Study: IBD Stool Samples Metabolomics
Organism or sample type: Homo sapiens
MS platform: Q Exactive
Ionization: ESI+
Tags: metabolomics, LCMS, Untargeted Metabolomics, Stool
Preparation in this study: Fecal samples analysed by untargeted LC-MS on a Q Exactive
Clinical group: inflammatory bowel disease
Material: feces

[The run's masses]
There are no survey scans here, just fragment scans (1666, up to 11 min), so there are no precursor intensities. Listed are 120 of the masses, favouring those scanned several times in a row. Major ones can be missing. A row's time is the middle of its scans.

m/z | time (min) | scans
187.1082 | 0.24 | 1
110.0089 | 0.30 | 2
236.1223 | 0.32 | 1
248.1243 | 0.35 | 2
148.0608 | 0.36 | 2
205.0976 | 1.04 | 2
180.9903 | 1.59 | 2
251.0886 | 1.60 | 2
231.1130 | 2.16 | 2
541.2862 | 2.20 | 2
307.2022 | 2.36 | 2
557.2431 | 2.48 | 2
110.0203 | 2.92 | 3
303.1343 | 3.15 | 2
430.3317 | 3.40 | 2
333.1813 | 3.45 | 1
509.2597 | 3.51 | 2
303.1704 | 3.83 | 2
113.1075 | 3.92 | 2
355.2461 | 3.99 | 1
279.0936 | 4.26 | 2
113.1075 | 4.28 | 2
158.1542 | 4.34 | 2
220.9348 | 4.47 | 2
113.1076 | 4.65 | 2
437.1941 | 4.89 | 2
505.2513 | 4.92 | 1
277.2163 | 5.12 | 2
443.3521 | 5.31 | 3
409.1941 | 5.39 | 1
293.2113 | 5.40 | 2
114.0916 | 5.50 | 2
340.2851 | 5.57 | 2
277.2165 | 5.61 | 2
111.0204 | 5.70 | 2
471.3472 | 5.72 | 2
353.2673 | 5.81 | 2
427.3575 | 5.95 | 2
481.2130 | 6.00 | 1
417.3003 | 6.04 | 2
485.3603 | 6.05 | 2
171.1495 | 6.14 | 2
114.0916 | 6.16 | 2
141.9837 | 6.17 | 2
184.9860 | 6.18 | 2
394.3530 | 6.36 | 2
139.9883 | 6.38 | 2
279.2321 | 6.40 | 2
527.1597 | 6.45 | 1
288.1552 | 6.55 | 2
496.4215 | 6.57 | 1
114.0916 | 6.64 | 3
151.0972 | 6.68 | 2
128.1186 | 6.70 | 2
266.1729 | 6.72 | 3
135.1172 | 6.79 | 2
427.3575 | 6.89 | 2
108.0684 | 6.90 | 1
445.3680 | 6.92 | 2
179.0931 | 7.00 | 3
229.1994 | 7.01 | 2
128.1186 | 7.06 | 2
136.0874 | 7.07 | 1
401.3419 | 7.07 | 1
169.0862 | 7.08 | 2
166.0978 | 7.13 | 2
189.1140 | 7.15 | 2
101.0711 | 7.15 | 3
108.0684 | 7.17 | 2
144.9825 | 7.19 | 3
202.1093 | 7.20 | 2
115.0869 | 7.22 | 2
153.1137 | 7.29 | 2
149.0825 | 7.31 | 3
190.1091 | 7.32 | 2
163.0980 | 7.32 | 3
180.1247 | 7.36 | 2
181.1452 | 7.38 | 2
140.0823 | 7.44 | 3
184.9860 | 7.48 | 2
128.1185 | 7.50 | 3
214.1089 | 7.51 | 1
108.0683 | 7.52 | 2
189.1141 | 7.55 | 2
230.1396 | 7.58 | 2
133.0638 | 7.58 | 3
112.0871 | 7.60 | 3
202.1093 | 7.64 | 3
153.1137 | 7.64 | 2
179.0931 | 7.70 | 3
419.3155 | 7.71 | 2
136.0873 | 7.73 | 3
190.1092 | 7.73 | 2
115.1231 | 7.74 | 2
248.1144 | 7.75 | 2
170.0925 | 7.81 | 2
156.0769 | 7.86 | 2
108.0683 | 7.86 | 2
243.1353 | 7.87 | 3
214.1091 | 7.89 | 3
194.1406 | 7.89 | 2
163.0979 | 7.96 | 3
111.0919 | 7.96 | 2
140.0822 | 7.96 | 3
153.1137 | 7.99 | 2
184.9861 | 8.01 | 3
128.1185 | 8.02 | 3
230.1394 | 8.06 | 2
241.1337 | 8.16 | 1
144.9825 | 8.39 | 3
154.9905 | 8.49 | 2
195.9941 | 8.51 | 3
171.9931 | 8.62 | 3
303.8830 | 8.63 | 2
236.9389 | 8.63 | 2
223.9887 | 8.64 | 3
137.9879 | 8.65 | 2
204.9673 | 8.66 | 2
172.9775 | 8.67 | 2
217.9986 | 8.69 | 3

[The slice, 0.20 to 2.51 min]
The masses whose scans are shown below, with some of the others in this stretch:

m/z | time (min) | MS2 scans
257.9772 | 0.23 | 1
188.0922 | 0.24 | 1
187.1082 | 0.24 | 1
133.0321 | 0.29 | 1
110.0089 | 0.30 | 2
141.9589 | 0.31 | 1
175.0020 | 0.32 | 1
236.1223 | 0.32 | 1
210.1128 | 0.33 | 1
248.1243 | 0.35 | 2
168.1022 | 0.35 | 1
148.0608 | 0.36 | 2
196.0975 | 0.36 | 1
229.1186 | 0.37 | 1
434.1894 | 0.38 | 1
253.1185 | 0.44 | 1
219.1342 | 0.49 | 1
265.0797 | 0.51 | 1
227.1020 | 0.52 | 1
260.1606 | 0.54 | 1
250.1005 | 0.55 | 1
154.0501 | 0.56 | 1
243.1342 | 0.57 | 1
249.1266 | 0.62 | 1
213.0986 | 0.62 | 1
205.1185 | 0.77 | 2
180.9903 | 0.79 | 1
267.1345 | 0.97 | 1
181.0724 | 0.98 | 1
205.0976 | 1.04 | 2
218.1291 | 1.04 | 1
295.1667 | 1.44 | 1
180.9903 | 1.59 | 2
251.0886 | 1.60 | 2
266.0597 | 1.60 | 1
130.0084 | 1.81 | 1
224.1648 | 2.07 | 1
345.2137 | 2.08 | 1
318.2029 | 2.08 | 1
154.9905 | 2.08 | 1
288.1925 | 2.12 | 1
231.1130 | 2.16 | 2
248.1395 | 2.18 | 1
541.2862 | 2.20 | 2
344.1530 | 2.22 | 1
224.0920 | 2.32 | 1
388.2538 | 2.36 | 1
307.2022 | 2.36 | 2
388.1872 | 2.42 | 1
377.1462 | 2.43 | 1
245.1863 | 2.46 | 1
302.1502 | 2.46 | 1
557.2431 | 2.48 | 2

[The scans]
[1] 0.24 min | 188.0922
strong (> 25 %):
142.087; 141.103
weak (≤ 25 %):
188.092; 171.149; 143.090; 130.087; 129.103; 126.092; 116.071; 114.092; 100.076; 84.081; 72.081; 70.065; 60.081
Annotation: Ion formula C8H14NO4+; adduct and structure open.
Peaks:
  m/z 188.092 precursor
  m/z 142.087 C7H12NO2+ (CH2O2 lost)
  m/z 130.087 C6H12NO2+ (C2H2O2 lost)
  m/z 116.071 C5H10NO2+ (C3H4O2 lost)
  m/z 114.092 C6H12NO+ (C2H2O3 lost)
  m/z 100.076 C5H10NO+ (C3H4O3 lost)
  m/z 84.081 C5H10N+
  m/z 72.081 C4H10N+
  m/z 70.065 C4H8N+

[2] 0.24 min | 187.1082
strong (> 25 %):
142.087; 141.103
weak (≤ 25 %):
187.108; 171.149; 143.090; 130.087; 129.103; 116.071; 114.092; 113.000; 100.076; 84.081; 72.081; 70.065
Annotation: Ion C8H15N2O3+, likely [M+H]+ of C8H14N2O3; structure open.
Chance of each structure for C8H14N2O3 [M+H]+:
  1-(1-amino-1-oxopropan-2-yl)pyrrolidine-2-carboxylic acid, CC(C(N)=O)N1CCCC1C(=O)O (0.13)
  2-[(2S)-2-carbamoylpyrrolidin-1-yl]propanoic acid, CC(C(=O)O)N1CCCC1C(N)=O (0.07)
  Alanyl-proline, CC(N)C(=O)N1CCCC1C(=O)O (0.06)
  other (0.74)
Peaks:
  m/z 187.108 precursor
  m/z 142.087 C7H12NO2+ (CH3NO lost)
  m/z 141.103 C7H13N2O+ (CH2O2 lost)
  m/z 116.071 C5H10NO2+ (C3H5NO lost)
  m/z 114.092 C6H12NO+ (C2H3NO2 lost)
  m/z 84.081 C5H10N+
  m/z 72.081 C4H10N+
  m/z 70.065 C4H8N+

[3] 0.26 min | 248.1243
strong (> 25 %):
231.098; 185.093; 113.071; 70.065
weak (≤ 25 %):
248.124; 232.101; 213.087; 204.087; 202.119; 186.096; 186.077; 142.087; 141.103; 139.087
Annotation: [M+H]+ of C9H17N3O5; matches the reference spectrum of CC(NC(CCCNC(N)=O)C(=O)O)C(=O)O.
Peaks:
  m/z 248.124 precursor
  m/z 231.098 C9H15N2O5+ (NH3 lost)
  m/z 213.087 C9H13N2O4+ (H2O + NH3 lost)
  m/z 202.119 C8H16N3O3+ (CH2O2 lost)
  m/z 185.093 C8H13N2O3+ (CH5NO2 lost)
  m/z 142.087 C7H12NO2+
  m/z 141.103 C7H13N2O+
  m/z 139.087 C7H11N2O+
  m/z 113.071 C5H9N2O+
  m/z 70.065 C4H8N+

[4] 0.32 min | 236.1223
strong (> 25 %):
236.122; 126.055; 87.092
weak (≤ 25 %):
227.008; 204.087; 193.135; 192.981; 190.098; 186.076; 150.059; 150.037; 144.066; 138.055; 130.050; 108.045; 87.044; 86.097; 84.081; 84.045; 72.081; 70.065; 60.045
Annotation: By mass alone: 87.092 C4H11N2+, 84.081 C5H10N+, 72.081 C4H10N+, 70.065 C4H8N+.

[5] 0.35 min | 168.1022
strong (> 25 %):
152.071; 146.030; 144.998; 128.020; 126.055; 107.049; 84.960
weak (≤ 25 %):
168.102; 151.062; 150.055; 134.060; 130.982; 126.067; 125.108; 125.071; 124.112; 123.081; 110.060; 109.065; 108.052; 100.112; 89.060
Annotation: Ion formula C9H14NO2+; adduct and structure open.
Peaks:
  m/z 168.102 precursor
  m/z 152.071 C8H10NO2+ (CH4 lost)
  m/z 134.060 C8H8NO+
  m/z 126.055 C6H8NO2+ (C3H6 lost)
  m/z 124.112 C8H14N+ (CO2 lost)
  m/z 123.081 C8H11O+ (CH3NO lost)
  m/z 110.060 C6H8NO+ (C3H6O lost)
  m/z 109.065 C7H9O+ (C2H5NO lost)
  m/z 107.049 C7H7O+ (C2H7NO lost)

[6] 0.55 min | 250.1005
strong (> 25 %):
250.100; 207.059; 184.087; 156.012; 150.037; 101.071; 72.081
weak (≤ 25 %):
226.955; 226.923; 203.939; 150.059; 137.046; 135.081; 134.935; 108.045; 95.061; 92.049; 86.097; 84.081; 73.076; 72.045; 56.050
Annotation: By mass alone: 135.081 C9H11O+, 108.045 C6H6NO+, 95.061 C5H7N2+, 92.049 C6H6N+, 86.097 C5H12N+, 84.081 C5H10N+, 73.076 C3H9N2+, 72.081 C4H10N+, 72.045 C3H6NO+, 56.050 C3H6N+. Possible markers: 86.097 (leucine or isoleucine immonium).

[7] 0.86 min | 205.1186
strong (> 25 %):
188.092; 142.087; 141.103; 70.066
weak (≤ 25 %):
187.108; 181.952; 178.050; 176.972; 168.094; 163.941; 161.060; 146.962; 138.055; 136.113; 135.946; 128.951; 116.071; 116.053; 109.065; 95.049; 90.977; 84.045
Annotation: Ion C8H17N2O4+, likely [M+H]+ of C8H16N2O4; structure open. Likely class: Carboxylic acids and derivatives.
Peaks:
  m/z 188.092 C8H14NO4+ (NH3 lost)
  m/z 187.108 C8H15N2O3+ (H2O lost)
  m/z 142.087 C7H12NO2+ (CH5NO2 lost)
  m/z 141.103 C7H13N2O+ (CH2O2 + H2O lost)
  m/z 138.055 C7H8NO2+
  m/z 116.071 C5H10NO2+ (C3H7NO2 lost)
  m/z 109.065 C7H9O+
  m/z 95.049 C6H7O+
  m/z 84.045 C4H6NO+
  m/z 70.066 C4H8N+

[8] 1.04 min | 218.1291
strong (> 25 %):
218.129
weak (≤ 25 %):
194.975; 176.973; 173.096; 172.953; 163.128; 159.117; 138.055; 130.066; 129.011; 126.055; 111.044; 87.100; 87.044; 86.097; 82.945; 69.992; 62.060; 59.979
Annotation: By mass alone: 159.117 C12H15+, 130.066 C9H8N+, 86.097 C5H12N+, 62.060 C2H8NO+. Possible markers: 130.066 (indole methylene), 86.097 (leucine or isoleucine immonium). Ranked ion formulas (unconfirmed): C12H16N3O+, score 0.23.

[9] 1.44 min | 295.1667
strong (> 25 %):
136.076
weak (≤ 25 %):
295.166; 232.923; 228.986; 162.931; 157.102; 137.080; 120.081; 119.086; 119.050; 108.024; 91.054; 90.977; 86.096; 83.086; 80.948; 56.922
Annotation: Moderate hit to H-Tyr-Ile-OH, CCC(C)C(NC(=O)C(N)Cc1ccc(O)cc1)C(=O)O; C15H22N2O4 as [M+H]+. The formula is firmer than the structure. Alternative with the same formula: H-Tyr-Leu-OH (CC(C)CC(NC(=O)C(N)Cc1ccc(O)cc1)C(=O)O).
Peaks:
  m/z 295.166 precursor
  m/z 136.076 C8H10NO+
  m/z 119.050 C8H7O+
  m/z 91.054 C7H7+
  m/z 86.096 C5H12N+

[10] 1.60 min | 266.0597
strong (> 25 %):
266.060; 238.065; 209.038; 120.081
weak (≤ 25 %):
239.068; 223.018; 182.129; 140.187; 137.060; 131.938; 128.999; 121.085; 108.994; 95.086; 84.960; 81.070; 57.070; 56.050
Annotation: Ion C11H12N3O3S+, likely [M+H]+ of C11H11N3O3S; structure open.
Chance of each structure for C11H11N3O3S [M+H]+:
  4-(1,1-dioxo-1,2-benzothiazol-3-yl)piperazin-2-one, O=C1CN(C2=NS(=O)(=O)c3ccccc32)CCN1 (0.31)
  other (0.69)
Peaks:
  m/z 266.060 precursor
  m/z 238.065 C10H12N3O2S+ (CO lost)
  m/z 223.018 C9H7N2O3S+ (C2H5N lost)
  m/z 209.038 C9H9N2O2S+ (C2H3NO lost)
  m/z 137.060 C8H9O2+
  m/z 120.081 C8H10N+
  m/z 81.070 C6H9+
  m/z 56.050 C3H6N+

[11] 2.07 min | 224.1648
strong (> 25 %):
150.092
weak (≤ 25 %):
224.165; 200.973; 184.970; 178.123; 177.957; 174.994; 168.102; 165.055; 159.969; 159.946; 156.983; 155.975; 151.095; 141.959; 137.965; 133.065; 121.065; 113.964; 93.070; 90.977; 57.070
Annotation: Ion C13H22NO2+, likely [M+H]+ of C13H21NO2; structure open.
Chance of each structure for C13H21NO2 [M+H]+:
  4-[2-(tert-butylamino)-1-hydroxyethyl]-2-methylphenol, Cc1cc(C(O)CNC(C)(C)C)ccc1O (0.44)
  other (0.56)
Peaks:
  m/z 224.165 precursor
  m/z 168.102 C9H14NO2+ (C4H8 lost)
  m/z 150.092 C9H12NO+ (C4H10O lost)

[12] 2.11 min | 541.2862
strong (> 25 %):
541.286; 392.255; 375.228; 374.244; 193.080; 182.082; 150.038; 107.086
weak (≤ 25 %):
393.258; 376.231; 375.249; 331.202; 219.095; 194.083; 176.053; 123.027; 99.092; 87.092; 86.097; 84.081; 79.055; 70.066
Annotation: The ion is best explained as C23H43F2N4O6S+.
Peaks:
  m/z 541.286 precursor
  m/z 331.202 C17H29F2N2S+
  m/z 193.080 C10H13N2S+
  m/z 176.053 C10H10NS+
  m/z 150.038 C8H8NS+
  m/z 107.086 C8H11+
  m/z 99.092 C5H11N2+
  m/z 87.092 C4H11N2+
  m/z 86.097 C5H12N+
  m/z 84.081 C5H10N+
  m/z 79.055 C6H7+
  m/z 70.066 C4H8N+

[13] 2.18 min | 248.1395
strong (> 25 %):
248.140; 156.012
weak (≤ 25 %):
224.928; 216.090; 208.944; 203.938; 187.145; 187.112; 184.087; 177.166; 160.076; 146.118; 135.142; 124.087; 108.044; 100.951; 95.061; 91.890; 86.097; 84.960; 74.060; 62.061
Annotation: Tentative composition C13H18N3O2+. Another ion of the same compound would help confirm this.

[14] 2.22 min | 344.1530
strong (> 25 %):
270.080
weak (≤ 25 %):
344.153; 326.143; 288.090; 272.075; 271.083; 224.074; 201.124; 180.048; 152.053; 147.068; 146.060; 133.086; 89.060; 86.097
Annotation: Tentative composition C16H26NO5S+.
Peaks:
  m/z 344.153 precursor
  m/z 270.080 C12H16NO4S+ (C4H10O lost)
  m/z 224.074 C11H14NO2S+
  m/z 180.048 C9H10NOS+
  m/z 152.053 C8H10NS+
  m/z 133.086 C6H13O3+
  m/z 89.060 C4H9O2+

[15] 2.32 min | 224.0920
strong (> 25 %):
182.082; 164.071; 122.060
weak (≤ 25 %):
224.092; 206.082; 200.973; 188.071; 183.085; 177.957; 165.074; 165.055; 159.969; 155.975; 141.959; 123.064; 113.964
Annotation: Ion C11H14NO4+, likely [M+H]+ of C11H13NO4; structure open.
Chance of each structure for C11H13NO4 [M+H]+:
  3-(3-acetamido-4-hydroxyphenyl)propanoic acid, CC(=O)Nc1cc(CCC(=O)O)ccc1O (0.26)
  other (0.74)
Peaks:
  m/z 224.092 precursor
  m/z 206.082 C11H12NO3+ (H2O lost)
  m/z 182.082 C9H12NO3+ (C2H2O lost)
  m/z 164.071 C9H10NO2+ (C2H4O2 lost)
  m/z 122.060 C7H8NO+

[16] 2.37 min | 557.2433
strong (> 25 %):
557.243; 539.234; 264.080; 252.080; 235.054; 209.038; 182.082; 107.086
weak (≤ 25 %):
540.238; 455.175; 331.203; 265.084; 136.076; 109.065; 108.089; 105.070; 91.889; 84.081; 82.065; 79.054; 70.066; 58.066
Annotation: Ion C28H37N4O6S+, likely [M+H]+ of C28H36N4O6S; structure open.
Peaks:
  m/z 557.243 precursor
  m/z 539.234 C28H35N4O5S+ (H2O lost)
  m/z 455.175 C23H27N4O4S+
  m/z 331.203 C19H27N2O3+
  m/z 252.080 C11H14N3O2S+
  m/z 235.054 C11H11N2O2S+
  m/z 182.082 C9H12NO3+
  m/z 136.076 C8H10NO+
  m/z 109.065 C7H9O+
  m/z 107.086 C8H11+
  m/z 105.070 C8H9+
  m/z 84.081 C5H10N+
  m/z 82.065 C5H8N+
  m/z 79.054 C6H7+
  m/z 70.066 C4H8N+
  m/z 58.066 C3H8N+

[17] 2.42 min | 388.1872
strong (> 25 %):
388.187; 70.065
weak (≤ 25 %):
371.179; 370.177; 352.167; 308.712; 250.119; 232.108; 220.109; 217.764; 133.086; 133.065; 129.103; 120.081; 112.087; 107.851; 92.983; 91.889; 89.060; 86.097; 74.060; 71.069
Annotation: Tentative composition C20H26N3O5+. Another ion of the same compound would help confirm this.
Peaks:
  m/z 388.187 precursor
  m/z 370.177 C20H24N3O4+ (H2O lost)
  m/z 352.167 C20H22N3O3+ (2 H2O lost)
  m/z 250.119 C12H16N3O3+
  m/z 232.108 C12H14N3O2+
  m/z 220.109 C11H14N3O2+
  m/z 133.065 C9H9O+
  m/z 129.103 C6H13N2O+
  m/z 120.081 C8H10N+
  m/z 112.087 C5H10N3+
  m/z 86.097 C5H12N+
  m/z 70.065 C4H8N+

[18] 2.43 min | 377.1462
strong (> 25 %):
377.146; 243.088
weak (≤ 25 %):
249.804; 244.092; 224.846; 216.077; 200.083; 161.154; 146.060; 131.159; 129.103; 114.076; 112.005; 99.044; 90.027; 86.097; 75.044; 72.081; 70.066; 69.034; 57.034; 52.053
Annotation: Level 3: C17H20N4O6 | [M+H]+ | Riboflavin or isomer | Cc1cc2nc3c(=O)[nH]c(=O)nc-3n(CC(O)C(O)C(O)CO)c2cc1C.
Peaks:
  m/z 377.146 precursor
  m/z 243.088 C12H11N4O2+
  m/z 216.077 C11H10N3O2+
  m/z 200.083 C11H10N3O+
  m/z 99.044 C5H7O2+
  m/z 69.034 C4H5O+
  m/z 57.034 C3H5O+

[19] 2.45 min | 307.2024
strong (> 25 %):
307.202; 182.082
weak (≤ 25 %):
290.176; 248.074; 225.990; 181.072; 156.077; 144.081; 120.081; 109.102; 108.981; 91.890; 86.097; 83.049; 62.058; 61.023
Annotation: Ion C17H27N2O3+, likely [M+H]+ of C17H26N2O3; structure open. This scan alone may not settle the call.
Peaks:
  m/z 307.202 precursor
  m/z 290.176 C17H24NO3+ (NH3 lost)
  m/z 182.082 C9H12NO3+
  m/z 144.081 C10H10N+
  m/z 120.081 C8H10N+
  m/z 109.102 C8H13+
  m/z 86.097 C5H12N+
  m/z 83.049 C5H7O+

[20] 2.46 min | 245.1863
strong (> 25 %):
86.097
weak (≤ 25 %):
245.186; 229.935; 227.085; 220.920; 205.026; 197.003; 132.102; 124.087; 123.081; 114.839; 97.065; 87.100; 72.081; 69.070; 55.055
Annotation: Ion C12H25N2O3+, likely [M+H]+ of C12H24N2O3; structure open.
Chance of each structure for C12H24N2O3 [M+H]+:
  Isoleucylisoleucine, CCC(C)C(N)C(=O)NC(C(=O)O)C(C)CC (0.06)
  Leucylleucine, CC(C)CC(N)C(=O)NC(CC(C)C)C(=O)O (0.05)
  H-Leu-Ile-OH, CCC(C)C(NC(=O)C(N)CC(C)C)C(=O)O (0.05)
  H-Ile-Leu-OH, CCC(C)C(N)C(=O)NC(CC(C)C)C(=O)O (0.04)
  other (0.80)
Peaks:
  m/z 245.186 precursor
  m/z 132.102 C6H14NO2+
  m/z 86.097 C5H12N+
  m/z 72.081 C4H10N+

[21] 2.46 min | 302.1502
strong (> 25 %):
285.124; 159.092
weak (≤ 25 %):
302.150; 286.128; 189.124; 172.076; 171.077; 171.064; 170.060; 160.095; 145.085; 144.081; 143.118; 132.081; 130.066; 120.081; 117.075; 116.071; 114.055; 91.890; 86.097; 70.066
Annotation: trp-pro, NC(Cc1c[nH]c2ccccc12)C(=O)N1CCCC1C(=O)O or a close isomer (C16H19N3O3, [M+H]+). Likely class: Carboxylic acids and derivatives.
Peaks:
  m/z 302.150 precursor
  m/z 285.124 C16H17N2O3+ (NH3 lost)
  m/z 171.077 C7H11N2O3+
  m/z 170.060 C11H8NO+
  m/z 159.092 C10H11N2+
  m/z 144.081 C10H10N+
  m/z 143.118 C7H15N2O+
  m/z 132.081 C9H10N+
  m/z 130.066 C9H8N+
  m/z 116.071 C5H10NO2+
  m/z 114.055 C5H8NO2+
  m/z 86.097 C5H12N+
  m/z 70.066 C4H8N+

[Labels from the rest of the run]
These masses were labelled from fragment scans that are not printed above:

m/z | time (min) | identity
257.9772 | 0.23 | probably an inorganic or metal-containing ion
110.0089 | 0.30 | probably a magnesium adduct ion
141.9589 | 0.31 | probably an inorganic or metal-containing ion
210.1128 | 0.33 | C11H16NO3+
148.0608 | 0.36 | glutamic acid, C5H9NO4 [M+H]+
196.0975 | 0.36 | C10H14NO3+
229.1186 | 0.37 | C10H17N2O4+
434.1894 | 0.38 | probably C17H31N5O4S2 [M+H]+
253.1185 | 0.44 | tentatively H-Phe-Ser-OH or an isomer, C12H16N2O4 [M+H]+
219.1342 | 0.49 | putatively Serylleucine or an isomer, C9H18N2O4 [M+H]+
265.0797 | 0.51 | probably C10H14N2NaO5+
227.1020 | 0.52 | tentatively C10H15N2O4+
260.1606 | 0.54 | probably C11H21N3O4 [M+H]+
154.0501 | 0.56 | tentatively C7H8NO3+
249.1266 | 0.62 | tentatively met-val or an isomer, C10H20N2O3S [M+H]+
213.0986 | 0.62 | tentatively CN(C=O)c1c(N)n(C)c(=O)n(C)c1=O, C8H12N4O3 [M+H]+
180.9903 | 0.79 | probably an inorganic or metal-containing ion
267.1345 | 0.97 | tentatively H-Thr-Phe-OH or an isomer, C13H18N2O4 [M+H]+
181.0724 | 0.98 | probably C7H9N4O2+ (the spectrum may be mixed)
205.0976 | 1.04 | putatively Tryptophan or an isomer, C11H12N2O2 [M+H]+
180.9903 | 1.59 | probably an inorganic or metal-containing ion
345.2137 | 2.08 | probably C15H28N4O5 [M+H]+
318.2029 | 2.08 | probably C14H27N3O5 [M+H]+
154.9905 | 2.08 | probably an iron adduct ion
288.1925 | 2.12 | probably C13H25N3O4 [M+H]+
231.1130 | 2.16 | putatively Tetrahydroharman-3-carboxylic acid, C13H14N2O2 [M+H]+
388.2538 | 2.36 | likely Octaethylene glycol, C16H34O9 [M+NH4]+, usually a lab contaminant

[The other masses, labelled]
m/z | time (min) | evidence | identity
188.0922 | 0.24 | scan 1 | C8H14NO4+
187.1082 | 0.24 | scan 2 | probably C8H14N2O3 [M+H]+
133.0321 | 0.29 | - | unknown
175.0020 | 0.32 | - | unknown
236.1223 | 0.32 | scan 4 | unknown
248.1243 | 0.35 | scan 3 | putatively CC(NC(CCCNC(N)=O)C(=O)O)C(=O)O, C9H17N3O5 [M+H]+
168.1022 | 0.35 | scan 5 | C9H14NO2+
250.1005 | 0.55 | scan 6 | unknown
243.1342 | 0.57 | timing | probably [M+H-NH3]+ of the molecule that gives 260.1606 (C11H21N3O4)
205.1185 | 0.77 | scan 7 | probably C8H16N2O4 [M+H]+
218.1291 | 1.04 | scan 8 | unknown
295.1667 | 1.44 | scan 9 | tentatively H-Tyr-Ile-OH or an isomer, C15H22N2O4 [M+H]+
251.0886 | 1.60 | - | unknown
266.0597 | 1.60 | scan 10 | probably C11H11N3O3S [M+H]+
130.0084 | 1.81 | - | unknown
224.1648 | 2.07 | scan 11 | probably C13H21NO2 [M+H]+
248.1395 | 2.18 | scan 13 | tentatively C13H18N3O2+
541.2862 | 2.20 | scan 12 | C23H43F2N4O6S+
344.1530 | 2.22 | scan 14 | tentatively C16H26NO5S+
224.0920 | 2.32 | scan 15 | probably C11H13NO4 [M+H]+
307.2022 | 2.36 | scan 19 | probably C17H26N2O3 [M+H]+
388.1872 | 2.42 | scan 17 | tentatively C20H26N3O5+
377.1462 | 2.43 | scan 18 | tentatively Riboflavin or an isomer, C17H20N4O6 [M+H]+
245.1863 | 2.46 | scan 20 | probably C12H24N2O3 [M+H]+
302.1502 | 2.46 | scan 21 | trp-pro or an isomer, C16H19N3O3 [M+H]+
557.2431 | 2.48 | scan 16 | probably C28H36N4O6S [M+H]+

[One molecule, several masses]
- At 0.54 min, 2 masses probably come from one molecule, C11H21N3O4: 260.1606 [M+H]+ and 243.1342 [M+H-NH3]+.